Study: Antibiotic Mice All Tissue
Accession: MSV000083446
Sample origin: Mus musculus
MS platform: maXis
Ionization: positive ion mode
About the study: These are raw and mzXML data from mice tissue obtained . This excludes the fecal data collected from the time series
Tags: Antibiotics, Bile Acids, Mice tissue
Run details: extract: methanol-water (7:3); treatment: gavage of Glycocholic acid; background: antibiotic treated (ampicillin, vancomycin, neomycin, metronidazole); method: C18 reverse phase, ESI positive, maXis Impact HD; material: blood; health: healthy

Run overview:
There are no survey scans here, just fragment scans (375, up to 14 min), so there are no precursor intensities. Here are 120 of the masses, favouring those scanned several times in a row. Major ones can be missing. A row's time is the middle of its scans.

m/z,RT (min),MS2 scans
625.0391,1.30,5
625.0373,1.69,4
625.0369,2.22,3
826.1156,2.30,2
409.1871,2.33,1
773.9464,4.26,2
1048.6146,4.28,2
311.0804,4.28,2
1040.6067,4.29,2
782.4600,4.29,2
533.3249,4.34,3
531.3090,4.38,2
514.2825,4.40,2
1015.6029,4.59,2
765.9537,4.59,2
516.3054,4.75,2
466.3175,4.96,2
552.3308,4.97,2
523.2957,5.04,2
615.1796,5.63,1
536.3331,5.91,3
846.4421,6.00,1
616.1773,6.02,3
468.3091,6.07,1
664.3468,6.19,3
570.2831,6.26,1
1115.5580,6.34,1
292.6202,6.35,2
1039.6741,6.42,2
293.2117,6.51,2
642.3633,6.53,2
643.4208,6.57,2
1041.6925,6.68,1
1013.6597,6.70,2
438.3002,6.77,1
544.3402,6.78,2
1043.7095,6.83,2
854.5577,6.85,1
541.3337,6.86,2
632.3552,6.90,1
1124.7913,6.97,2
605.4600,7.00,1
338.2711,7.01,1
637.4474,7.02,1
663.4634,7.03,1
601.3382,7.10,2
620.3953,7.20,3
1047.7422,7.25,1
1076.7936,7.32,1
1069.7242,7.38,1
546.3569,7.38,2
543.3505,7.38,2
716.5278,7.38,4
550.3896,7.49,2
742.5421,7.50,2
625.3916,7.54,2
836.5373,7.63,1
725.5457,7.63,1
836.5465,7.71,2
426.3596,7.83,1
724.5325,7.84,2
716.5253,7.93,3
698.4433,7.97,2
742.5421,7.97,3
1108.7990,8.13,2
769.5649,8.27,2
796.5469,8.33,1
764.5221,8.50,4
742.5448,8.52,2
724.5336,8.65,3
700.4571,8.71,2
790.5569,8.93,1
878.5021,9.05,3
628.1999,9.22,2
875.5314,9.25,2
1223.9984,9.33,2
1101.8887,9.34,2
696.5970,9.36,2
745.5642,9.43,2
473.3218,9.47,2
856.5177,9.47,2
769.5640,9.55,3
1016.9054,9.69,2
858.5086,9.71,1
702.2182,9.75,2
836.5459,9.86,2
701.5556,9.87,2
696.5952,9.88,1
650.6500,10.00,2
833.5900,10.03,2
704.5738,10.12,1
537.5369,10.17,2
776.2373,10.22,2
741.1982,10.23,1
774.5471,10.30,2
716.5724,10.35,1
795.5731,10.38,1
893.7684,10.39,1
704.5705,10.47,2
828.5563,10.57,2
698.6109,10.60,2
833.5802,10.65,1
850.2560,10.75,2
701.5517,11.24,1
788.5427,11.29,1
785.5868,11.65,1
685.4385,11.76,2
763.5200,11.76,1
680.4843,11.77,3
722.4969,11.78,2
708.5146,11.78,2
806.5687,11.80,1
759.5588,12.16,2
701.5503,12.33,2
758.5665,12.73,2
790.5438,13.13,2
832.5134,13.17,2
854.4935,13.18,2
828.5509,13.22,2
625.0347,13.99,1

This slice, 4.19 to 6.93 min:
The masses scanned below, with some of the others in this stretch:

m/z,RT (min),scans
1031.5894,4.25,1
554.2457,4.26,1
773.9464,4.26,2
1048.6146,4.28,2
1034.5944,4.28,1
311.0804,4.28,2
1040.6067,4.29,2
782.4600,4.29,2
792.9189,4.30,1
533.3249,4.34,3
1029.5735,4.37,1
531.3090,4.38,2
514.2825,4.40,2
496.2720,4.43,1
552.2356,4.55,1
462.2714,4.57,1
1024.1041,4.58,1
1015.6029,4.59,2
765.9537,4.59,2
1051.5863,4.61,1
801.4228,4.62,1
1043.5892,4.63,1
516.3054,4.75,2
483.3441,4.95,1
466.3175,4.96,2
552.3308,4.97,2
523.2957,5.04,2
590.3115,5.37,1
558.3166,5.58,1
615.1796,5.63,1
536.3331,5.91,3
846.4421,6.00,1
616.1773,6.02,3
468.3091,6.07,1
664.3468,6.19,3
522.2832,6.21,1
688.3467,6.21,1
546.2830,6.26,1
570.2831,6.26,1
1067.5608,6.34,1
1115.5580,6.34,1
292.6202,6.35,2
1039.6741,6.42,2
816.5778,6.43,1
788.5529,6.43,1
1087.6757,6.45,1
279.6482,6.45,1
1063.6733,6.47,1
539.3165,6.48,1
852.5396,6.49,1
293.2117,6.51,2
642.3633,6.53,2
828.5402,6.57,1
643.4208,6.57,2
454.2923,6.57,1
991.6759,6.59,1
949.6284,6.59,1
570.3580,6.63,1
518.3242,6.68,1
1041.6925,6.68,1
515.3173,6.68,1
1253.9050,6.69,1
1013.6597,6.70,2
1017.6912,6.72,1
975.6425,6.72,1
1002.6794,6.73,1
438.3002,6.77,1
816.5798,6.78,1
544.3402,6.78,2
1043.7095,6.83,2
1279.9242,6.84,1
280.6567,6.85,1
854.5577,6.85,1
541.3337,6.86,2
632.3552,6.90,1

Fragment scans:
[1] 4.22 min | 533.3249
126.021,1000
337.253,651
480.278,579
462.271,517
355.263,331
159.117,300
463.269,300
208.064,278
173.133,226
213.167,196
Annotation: Likely taurohyocholic acid, CC(CCC(=O)NCCS(=O)(=O)O)C1CCC2C3C(O)C(O)C4CC(O)CCC4(C)C3CCC12C or a close isomer (C26H45NO7S, [M+NH4]+). (p = 0.78).
Candidates for C26H45NO7S [M+NH4]+, with the chance of each:
- taurohyocholic acid, CC(CCC(=O)NCCS(=O)(=O)O)C1CCC2C3C(O)C(O)C4CC(O)CCC4(C)C3CCC12C 0.40
- CC(CCC(=O)NCCS(=O)(=O)O)C1CCC2C3(O)CCC4CC(O)CCC4(C)C3CC(O)C12C 0.14
- CC(CCC(=O)NCCS(=O)(=O)O)C1CCC2C3CCC4CCC(O)C(O)(O)C4(C)C3CCC12C 0.03
- other 0.43
Fragment ions:
- 126.021 C2H8NO3S+
- 159.117 C12H15+
- 173.133 C13H17+
- 208.064 C7H14NO4S+
- 213.167 C13H25S+
- 463.269 C23H43O7S+
- 480.278 C26H42NO5S+

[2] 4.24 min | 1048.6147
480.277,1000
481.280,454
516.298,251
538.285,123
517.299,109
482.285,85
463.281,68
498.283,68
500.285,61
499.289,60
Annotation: Ion formula C52H94N3O14S2+; adduct and structure open. This ion alone may not settle the call. (p = 0.97)

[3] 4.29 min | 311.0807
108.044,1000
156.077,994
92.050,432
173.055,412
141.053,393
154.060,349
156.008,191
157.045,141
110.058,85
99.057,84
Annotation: Formula C12H14N4O4S, ion [M+H]+. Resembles Sulfadimethoxine (COc1cc(NS(=O)(=O)c2ccc(N)cc2)nc(OC)n1) but not peak for peak; possibly an isomer.
Fragment ions:
- 92.050 C6H6N+
- 108.044 C6H6NO+
- 154.060 C6H8N3O2+
- 156.077 C6H10N3O2+
- 173.055 C6H9N2O4+

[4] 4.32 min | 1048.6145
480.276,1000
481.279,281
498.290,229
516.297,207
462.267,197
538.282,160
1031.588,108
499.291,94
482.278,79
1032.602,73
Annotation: Ion formula C52H94N3O14S2+; adduct and structure open. This ion alone may not settle the call. (p = 0.93).
Fragment ions:
- 1031.588 C52H91N2O14S2+

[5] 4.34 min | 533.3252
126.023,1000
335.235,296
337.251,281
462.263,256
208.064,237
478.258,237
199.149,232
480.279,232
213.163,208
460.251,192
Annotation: Likely taurohyocholic acid, CC(CCC(=O)NCCS(=O)(=O)O)C1CCC2C3C(O)C(O)C4CC(O)CCC4(C)C3CCC12C or a close isomer (C26H45NO7S, [M+NH4]+). (p = 0.74).
Candidates for C26H45NO7S [M+NH4]+, with the chance of each:
- taurohyocholic acid, CC(CCC(=O)NCCS(=O)(=O)O)C1CCC2C3C(O)C(O)C4CC(O)CCC4(C)C3CCC12C 0.40
- CC(CCC(=O)NCCS(=O)(=O)O)C1CCC2C3(O)CCC4CC(O)CCC4(C)C3CC(O)C12C 0.14
- CC(CCC(=O)NCCS(=O)(=O)O)C1CCC2(O)C3C(O)CC4CC(O)CCC4(C)C3CCC12C 0.06
- Taurocholic acid, CC(CCC(=O)NCCS(=O)(=O)O)C1CCC2C3C(O)CC4CC(O)CCC4(C)C3CC(O)C12C 0.04
- CC(CCC(=O)NCCS(=O)(=O)O)C1CCC2C3C(O)CC4CC(O)CCC4(C)C3(O)CCC12C 0.03
- other 0.33
Fragment ions:
- 126.023 C2H8NO3S+
- 199.149 C15H19+
- 208.064 C7H14NO4S+
- 213.163 C16H21+
- 460.251 C23H40O7S+•
- 480.279 C26H42NO5S+

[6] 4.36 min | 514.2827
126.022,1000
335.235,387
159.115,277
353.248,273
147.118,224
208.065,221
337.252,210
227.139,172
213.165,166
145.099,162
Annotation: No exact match. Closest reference: taurohyocholic acid, CC(CCC(=O)NCCS(=O)(=O)O)C1CCC2C3C(O)C(O)C4CC(O)CCC4(C)C3CCC12C ([M+H-H2O]+ 498.2884), shifted by +15.9949 (+O). Ion formula C26H44NO7S+. The formula is firmer than the structure.
Fragment ions:
- 126.022 C2H8NO3S+
- 147.118 C11H15+
- 213.165 C13H25S+
- 335.235 C24H31O+
- 337.252 C24H33O+

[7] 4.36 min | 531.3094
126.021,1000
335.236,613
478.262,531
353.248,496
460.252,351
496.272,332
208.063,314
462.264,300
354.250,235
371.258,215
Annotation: Best ion formula, uncertain: C26H47N2O7S+. (p = 0.67).
Candidates for C26H43NO7S [M+NH4]+, with the chance of each:
- CC(CCC(=O)NCCS(=O)(=O)O)C1CCC2C3C(=O)C(O)C4CC(O)CCC4(C)C3CCC12C (in silico) 0.14
- other 0.86
Fragment ions:
- 126.021 C2H8NO3S+
- 208.063 C7H14NO4S+
- 371.258 C24H35O3+
- 460.252 C26H38NO4S+
- 478.262 C26H40NO5S+
- 496.272 C26H42NO6S+

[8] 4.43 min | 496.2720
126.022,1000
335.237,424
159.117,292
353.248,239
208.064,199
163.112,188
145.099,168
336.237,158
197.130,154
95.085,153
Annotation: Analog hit: taurohyocholic acid | CC(CCC(=O)NCCS(=O)(=O)O)C1CCC2C3C(O)C(O)C4CC(O)CCC4(C)C3CCC12C | [M+H-H2O]+ | delta -2.0157 | -H2. Ion formula C26H42NO6S+. The scaffold is a hypothesis.
Fragment ions:
- 126.022 C2H8NO3S+
- 159.117 C12H15+
- 208.064 C7H14NO4S+
- 335.237 C24H31O+
- 353.248 C24H33O2+

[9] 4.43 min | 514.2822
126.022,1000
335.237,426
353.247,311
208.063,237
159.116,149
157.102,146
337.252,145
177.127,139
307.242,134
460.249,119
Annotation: Level 3: related to the [M+H-H2O]+ ion of taurohyocholic acid, CC(CCC(=O)NCCS(=O)(=O)O)C1CCC2C3C(O)C(O)C4CC(O)CCC4(C)C3CCC12C, with +O (+15.9949 Da). Ion formula C26H44NO7S+. Treat the relationship as a lead only.
Fragment ions:
- 126.022 C2H8NO3S+
- 157.102 C12H13+
- 159.116 C12H15+
- 177.127 C12H17O+
- 208.063 C7H14NO4S+
- 335.237 C24H31O+
- 337.252 C24H33O+
- 353.247 C24H33O2+

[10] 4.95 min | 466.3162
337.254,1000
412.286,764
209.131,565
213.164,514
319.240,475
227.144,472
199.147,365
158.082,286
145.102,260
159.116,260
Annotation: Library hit: glycocholic acid; C26H43NO6; [M+H]+; CC(CCC(=O)NCC(=O)O)C1CCC2C3C(O)CC4CC(O)CCC4(C)C3CC(O)C12C.
Fragment ions:
- 145.102 C11H13+
- 158.082 C7H12NO3+ (piece *C(C)CCC(=O)NCC(=O)O)
- 159.116 C12H15+
- 199.147 C15H19+
- 209.131 C16H17+
- 213.164 C16H21+
- 227.144 C16H19O+
- 319.240 C24H31+
- 337.254 C24H33O+
- 412.286 C26H38NO3+

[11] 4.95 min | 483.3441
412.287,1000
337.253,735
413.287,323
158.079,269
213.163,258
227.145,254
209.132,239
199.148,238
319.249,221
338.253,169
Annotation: Appears at about the same time as scan 10, and together they fit one molecule, C26H43NO6, as [M+H]+ there and [M+NH4]+ here. So this ion is probably C26H47N2O6+.
Fragment ions:
- 199.148 C15H19+
- 209.132 C16H17+
- 213.163 C16H21+
- 319.249 C17H35O5+
- 337.253 C24H33O+
- 338.253 C16H36NO6+
- 413.287 C23H41O6+

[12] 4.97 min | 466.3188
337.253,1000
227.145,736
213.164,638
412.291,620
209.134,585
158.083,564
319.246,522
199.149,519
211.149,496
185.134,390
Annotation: Level 2: glycocholic acid | C26H43NO6 | [M+H]+ | CC(CCC(=O)NCC(=O)O)C1CCC2C3C(O)CC4CC(O)CCC4(C)C3CC(O)C12C.
Fragment ions:
- 199.149 C15H19+
- 209.134 C16H17+
- 211.149 C16H19+
- 213.164 C16H21+
- 319.246 C17H35O5+
- 337.253 C24H33O+

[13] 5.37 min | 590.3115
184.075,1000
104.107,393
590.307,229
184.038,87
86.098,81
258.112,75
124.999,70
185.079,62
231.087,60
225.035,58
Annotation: Best ion formula, uncertain: C28H49NO10P+. (p = 0.51).
Candidates, with the chance of each:
- 2-(prostaglandin G2)-glycero-3-phosphocholine, CCCCCC(C=CC1C2CC(OO2)C1CC=CCCCC(=O)OC(CO)COP(=O)([O-])OCC[N+](C)(C)C)OO as [M+H-H2O]+ 0.07
- CCC=CCC(O)C=CC1C2CC(OO2)C1CC=CCCCC(=O)OC(CO)COP(=O)([O-])OCC[N+](C)(C)C as [M+H]+ (in silico) 0.04
- other 0.89
Fragment ions:
- 104.107 C5H14NO+
- 124.999 C2H6O4P+
- 184.038 C11H6NO2+
- 231.087 C10H15O6+
- 590.307 precursor

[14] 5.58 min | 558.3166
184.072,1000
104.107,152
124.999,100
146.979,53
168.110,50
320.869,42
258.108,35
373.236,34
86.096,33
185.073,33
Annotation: A weak lead: LPC 20:5;O, C28H48NO8P, [M+H]+. (p = 0.64).
Fragment ions:
- 104.107 C5H14NO+
- 124.999 C2H6O4P+

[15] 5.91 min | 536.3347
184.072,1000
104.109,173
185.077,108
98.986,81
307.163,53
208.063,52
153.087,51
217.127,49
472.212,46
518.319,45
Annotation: Likely the lipid PC 18:1 (C26H50NO8P, [M+H]+). A better scan would help confirm this. (p = 0.82)

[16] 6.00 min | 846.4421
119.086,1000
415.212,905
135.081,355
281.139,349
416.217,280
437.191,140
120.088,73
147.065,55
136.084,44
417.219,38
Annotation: Best ion formula, uncertain: C48H64NO12+. This ion alone may not settle the call. (p = 0.73).
Fragment ions:
- 119.086 C9H11+
- 135.081 C9H11O+
- 147.065 C6H11O4+
- 281.139 C15H21O5+
- 415.212 C24H31O6+
- 437.191 C33H25O+

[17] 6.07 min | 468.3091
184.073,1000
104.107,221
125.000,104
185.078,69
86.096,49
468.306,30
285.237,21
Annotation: Level 3: LPC 14:0 | C22H46NO7P | [M+H]+.
Fragment ions:
- 86.096 C5H12N+
- 104.107 C5H14NO+
- 125.000 C2H6O4P+
- 468.306 precursor

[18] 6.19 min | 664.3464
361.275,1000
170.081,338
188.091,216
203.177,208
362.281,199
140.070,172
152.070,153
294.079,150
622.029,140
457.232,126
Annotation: C31H55NO12P+; most likely C31H54NO12P as [M+H]+. No structure assigned. A better scan would help confirm this. (p = 0.72).
Candidates for C31H54NO12P [M+H]+, with the chance of each:
- CCCCCC=CCC=CCC=CCC=CCCCC(=O)OC(CO)COP(=O)(O)OCCNCC1(O)OCC(O)C(O)C1O (in silico) 0.10
- CCCCCC=CCC=CCC=CCC=CCCCC(=O)OCC(O)COP(=O)(O)OCCNCC1(O)OCC(O)C(O)C1O (in silico) 0.04
- other 0.86
Fragment ions:
- 140.070 C7H10NO2+
- 152.070 C8H10NO2+
- 170.081 C8H12NO3+
- 188.091 C8H14NO4+
- 361.275 C23H37O3+
- 457.232 C23H38O7P+

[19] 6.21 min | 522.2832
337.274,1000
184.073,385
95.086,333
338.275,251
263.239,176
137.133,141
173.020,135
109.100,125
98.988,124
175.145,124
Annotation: Likely the lipid LPS 18:2 (C24H44NO9P, [M+H]+). (p = 0.76).
Fragment ions:
- 95.086 C7H11+
- 109.100 C8H13+
- 137.133 C10H17+
- 173.020 C3H10O6P+
- 337.274 C21H37O3+

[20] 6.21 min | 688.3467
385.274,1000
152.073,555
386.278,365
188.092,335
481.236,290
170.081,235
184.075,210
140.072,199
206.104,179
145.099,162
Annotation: C33H55NO12P+; most likely C33H54NO12P as [M+H]+. No structure assigned. A better scan would help confirm this. (p = 0.75).
Candidates for C33H54NO12P [M+H]+, with the chance of each:
- CCC=CCC=CCC=CCC=CCC=CCC=CCCC(=O)OC(CO)COP(=O)(O)OCCNCC1(O)OCC(O)C(O)C1O 0.27
- CCC=CCC=CCC=CCC=CCC=CCC=CCCC(=O)OCC(O)COP(=O)(O)OCCNCC1(O)OCC(O)C(O)C1O 0.24
- other 0.49
Fragment ions:
- 170.081 C8H12NO3+
- 188.092 C8H14NO4+
- 385.274 C25H37O3+
- 481.236 C25H38O7P+

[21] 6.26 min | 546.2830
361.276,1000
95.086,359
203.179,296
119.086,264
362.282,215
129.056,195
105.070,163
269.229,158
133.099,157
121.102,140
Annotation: Ion formula C26H45NO9P+; adduct and structure open. (p = 0.99).
Fragment ions:
- 95.086 C7H11+
- 105.070 C8H9+
- 119.086 C9H11+
- 121.102 C9H13+
- 129.056 C6H9O3+
- 203.179 C15H23+
- 361.276 C23H37O3+

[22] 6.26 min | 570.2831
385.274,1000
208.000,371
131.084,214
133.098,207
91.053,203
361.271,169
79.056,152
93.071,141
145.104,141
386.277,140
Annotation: Likely the lipid LPS 22:6 (C28H44NO9P, [M+H]+). (p = 0.76).
Fragment ions:
- 91.053 C7H7+
- 93.071 C7H9+
- 208.000 C5H7NO6P+
- 361.271 C23H37O3+

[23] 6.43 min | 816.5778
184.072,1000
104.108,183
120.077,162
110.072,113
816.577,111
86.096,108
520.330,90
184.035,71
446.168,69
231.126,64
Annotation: Low-mass fragments fit 104.108 C5H14NO+, 86.096 C5H12N+. Commonly read as 104.108 (choline), though other structures fit.

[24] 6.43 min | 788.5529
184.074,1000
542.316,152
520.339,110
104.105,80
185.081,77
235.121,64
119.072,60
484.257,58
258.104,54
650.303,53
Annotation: Lipid: PC O-38:8 (C46H78NO7P, [M+H]+).
Fragment ions:
- 185.081 C9H13O4+
- 520.339 C26H51NO7P+
- 542.316 C32H47O5P+•

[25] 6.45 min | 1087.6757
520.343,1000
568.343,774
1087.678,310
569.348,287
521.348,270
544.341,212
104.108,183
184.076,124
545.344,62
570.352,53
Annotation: Best ion formula, uncertain: C56H101N2O14P2+. A better scan would help confirm this. Some main peaks are unassigned, so the spectrum may be mixed.

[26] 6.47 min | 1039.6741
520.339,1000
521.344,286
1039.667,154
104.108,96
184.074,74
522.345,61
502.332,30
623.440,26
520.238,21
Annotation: Best ion formula, uncertain: C52H101N2O14P2+. Some main peaks are unassigned, so the spectrum may be mixed.

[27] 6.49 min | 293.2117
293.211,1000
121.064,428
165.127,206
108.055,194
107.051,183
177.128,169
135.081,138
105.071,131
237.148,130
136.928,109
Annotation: Best ion formula, uncertain: C18H29O3+.

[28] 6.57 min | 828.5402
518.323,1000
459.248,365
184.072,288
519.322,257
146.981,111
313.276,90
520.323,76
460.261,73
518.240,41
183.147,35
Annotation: C44H79NO11P+; most likely C44H78NO11P as [M+H]+. No structure assigned. A better scan would help confirm this. (p = 0.71).
Candidates for C44H78NO11P [M+H]+, with the chance of each:
- CCCCCC=CCC1C(=CC2OC2CCCC(=O)OC(COC(=O)CCCCCCCCCCCCCCC)COP(=O)([O-])OCC[N+](C)(C)C)C(=O)CC1O 0.25
- other 0.75
Fragment ions:
- 459.248 C23H40O7P+
- 518.323 C26H49NO7P+
- 519.322 C30H48O5P+

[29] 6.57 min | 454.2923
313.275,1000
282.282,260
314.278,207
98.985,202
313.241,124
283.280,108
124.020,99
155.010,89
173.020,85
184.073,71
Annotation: Ion formula C21H45NO7P+; adduct and structure open. A better scan would help confirm this. (p = 0.97).
Fragment ions:
- 98.985 H4O4P+
- 155.010 C3H8O5P+
- 173.020 C3H10O6P+
- 313.275 C19H37O3+

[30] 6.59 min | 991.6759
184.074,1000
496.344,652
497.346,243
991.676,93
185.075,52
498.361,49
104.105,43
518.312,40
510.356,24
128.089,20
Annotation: Ion formula C48H101N2O14P2+; adduct and structure open. (p = 0.98)

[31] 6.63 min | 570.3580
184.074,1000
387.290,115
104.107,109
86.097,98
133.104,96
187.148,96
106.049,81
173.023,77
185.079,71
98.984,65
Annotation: Best ion formula, uncertain: C30H53NO7P+. (p = 0.56). Likely class: Glycerophospholipids.
Fragment ions:
- 86.097 C5H12N+
- 98.984 H4O4P+
- 104.107 C5H14NO+
- 106.049 C3H8NO3+
- 187.148 C14H19+
- 387.290 C25H39O3+

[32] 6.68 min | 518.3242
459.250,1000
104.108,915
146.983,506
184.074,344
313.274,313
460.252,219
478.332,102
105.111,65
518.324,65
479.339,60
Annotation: Tentative: LPC 16:0 (C24H50NO7P, [M+Na]+).
Fragment ions:
- 104.108 C5H14NO+
- 146.983 C2H5NaO4P+
- 313.274 C19H37O3+
- 459.250 C21H41NaO7P+
- 518.324 precursor

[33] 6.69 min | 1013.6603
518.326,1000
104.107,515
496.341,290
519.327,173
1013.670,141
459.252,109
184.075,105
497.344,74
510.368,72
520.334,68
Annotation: Appears at about the same time as scan 32, and together they fit one molecule, C24H50NO7P, as [M+Na]+ there and [2M+Na]+ here. The ion is then C48H100N2NaO14P2+.
Fragment ions:
- 104.107 C5H14NO+

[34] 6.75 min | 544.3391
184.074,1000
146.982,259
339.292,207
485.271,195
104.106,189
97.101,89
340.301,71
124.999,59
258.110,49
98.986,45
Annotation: Ion formula C26H52NNaO7P+; adduct and structure open. (p = 0.95).
Fragment ions:
- 97.101 C7H13+
- 104.106 C5H14NO+
- 146.982 C2H5NaO4P+
- 339.292 C24H37N+•
- 340.301 C24H38N+

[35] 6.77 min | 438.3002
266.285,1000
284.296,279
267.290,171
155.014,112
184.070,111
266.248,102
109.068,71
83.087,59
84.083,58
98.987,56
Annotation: Level 3: C21H44NO6P | [M+H]+ | LPE O-16:1 or isomer.
Fragment ions:
- 266.285 C18H36N+
- 284.296 C18H38NO+

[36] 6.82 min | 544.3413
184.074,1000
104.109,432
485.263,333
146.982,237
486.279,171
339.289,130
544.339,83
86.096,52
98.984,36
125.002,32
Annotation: Ion formula C26H52NNaO7P+; adduct and structure open. (p = 1.00).
Fragment ions:
- 86.096 C5H12N+
- 146.982 C2H5NaO4P+
- 485.263 C23H43NaO7P+
- 544.339 precursor

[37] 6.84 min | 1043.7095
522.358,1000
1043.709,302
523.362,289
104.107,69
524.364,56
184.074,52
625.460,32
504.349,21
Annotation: Ion formula C52H105N2O14P2+; adduct and structure open. Some main peaks are unassigned, so the spectrum may be mixed.

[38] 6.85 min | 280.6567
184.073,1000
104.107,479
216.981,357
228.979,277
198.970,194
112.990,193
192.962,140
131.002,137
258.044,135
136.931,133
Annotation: Unassigned.

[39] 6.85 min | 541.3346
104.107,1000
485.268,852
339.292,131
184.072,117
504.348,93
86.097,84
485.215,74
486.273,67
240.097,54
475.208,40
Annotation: Low-mass fragments fit 104.107 C5H14NO+, 86.097 C5H12N+. Commonly read as 104.107 (choline), though other structures fit.

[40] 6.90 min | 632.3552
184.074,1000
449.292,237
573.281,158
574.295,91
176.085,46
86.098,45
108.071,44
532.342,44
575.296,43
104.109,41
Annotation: Best ion formula, uncertain: C31H55NO10P+.
Fragment ions:
- 532.342 C27H51NO7P+
- 573.281 C28H46O10P+

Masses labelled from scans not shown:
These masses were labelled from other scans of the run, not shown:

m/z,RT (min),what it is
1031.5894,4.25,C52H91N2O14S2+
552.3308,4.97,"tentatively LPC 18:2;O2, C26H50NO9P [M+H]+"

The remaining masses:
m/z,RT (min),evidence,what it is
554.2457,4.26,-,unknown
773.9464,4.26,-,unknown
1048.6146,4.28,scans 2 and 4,probably C52H94N3O14S2+
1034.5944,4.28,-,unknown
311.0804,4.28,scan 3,"tentatively Sulfadimethoxine or an isomer, C12H14N4O4S [M+H]+, often an added standard"
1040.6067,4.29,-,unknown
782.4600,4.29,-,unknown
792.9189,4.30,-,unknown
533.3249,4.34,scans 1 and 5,"likely taurohyocholic acid or an isomer, C26H45NO7S [M+NH4]+"
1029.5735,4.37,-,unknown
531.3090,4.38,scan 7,tentatively C26H47N2O7S+
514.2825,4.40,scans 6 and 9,C26H44NO7S+
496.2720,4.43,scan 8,C26H42NO6S+
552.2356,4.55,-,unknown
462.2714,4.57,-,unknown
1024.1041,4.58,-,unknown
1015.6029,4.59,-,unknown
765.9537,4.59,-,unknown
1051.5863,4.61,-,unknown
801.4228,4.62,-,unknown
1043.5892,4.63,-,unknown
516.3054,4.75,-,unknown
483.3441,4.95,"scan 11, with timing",probably [M+NH4]+ of the molecule that gives 466.3175 (putatively glycocholic acid)
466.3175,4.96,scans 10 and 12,"putatively glycocholic acid, C26H43NO6 [M+H]+"
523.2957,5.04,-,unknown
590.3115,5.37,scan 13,tentatively C28H49NO10P+
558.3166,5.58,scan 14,"tentatively LPC 20:5;O, C28H48NO8P [M+H]+"
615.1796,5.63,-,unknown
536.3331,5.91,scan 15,"likely PC 18:1, C26H50NO8P [M+H]+"
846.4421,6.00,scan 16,tentatively C48H64NO12+
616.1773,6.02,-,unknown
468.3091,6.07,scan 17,"LPC 14:0, C22H46NO7P [M+H]+"
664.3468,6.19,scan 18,probably C31H54NO12P [M+H]+
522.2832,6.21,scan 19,"likely LPS 18:2, C24H44NO9P [M+H]+"
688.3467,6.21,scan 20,probably C33H54NO12P [M+H]+
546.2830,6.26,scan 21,C26H45NO9P+
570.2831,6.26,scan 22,"likely LPS 22:6, C28H44NO9P [M+H]+"
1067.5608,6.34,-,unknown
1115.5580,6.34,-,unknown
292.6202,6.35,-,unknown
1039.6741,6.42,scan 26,tentatively C52H101N2O14P2+ (the spectrum may be mixed)
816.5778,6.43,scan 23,unknown
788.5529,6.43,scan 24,"PC O-38:8, C46H78NO7P [M+H]+"
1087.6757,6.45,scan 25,tentatively C56H101N2O14P2+ (the spectrum may be mixed)
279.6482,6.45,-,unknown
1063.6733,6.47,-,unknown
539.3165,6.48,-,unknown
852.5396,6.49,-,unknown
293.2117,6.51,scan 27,tentatively C18H29O3+
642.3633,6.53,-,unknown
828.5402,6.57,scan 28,probably C44H78NO11P [M+H]+
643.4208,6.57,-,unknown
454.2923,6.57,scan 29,probably C21H45NO7P+
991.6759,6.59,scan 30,C48H101N2O14P2+
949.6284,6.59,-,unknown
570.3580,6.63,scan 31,tentatively C30H53NO7P+
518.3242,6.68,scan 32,"tentatively LPC 16:0 or an isomer, C24H50NO7P [M+Na]+"
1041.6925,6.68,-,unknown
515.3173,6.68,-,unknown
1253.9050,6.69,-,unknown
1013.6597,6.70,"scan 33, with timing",probably [2M+Na]+ of the molecule that gives 518.3242 (tentatively LPC 16:0 or an isomer)
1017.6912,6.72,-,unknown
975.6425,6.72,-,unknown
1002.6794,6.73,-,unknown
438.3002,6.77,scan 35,"tentatively LPE O-16:1 or an isomer, C21H44NO6P [M+H]+"
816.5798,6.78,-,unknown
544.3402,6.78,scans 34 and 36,C26H52NNaO7P+
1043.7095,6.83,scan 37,probably C52H105N2O14P2+ (the spectrum may be mixed)
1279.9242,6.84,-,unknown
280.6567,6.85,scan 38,unknown
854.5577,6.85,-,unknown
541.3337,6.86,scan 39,unknown
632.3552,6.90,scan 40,tentatively C31H55NO10P+

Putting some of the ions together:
- At 4.96 min, 2 masses probably come from one molecule, putatively glycocholic acid (C26H43NO6): 466.3175 [M+H]+ and 483.3441 [M+NH4]+.
- At 6.68 min, 2 masses probably come from one molecule, tentatively LPC 16:0 or an isomer (C24H50NO7P): 518.3242 [M+Na]+ and 1013.6597 [2M+Na]+.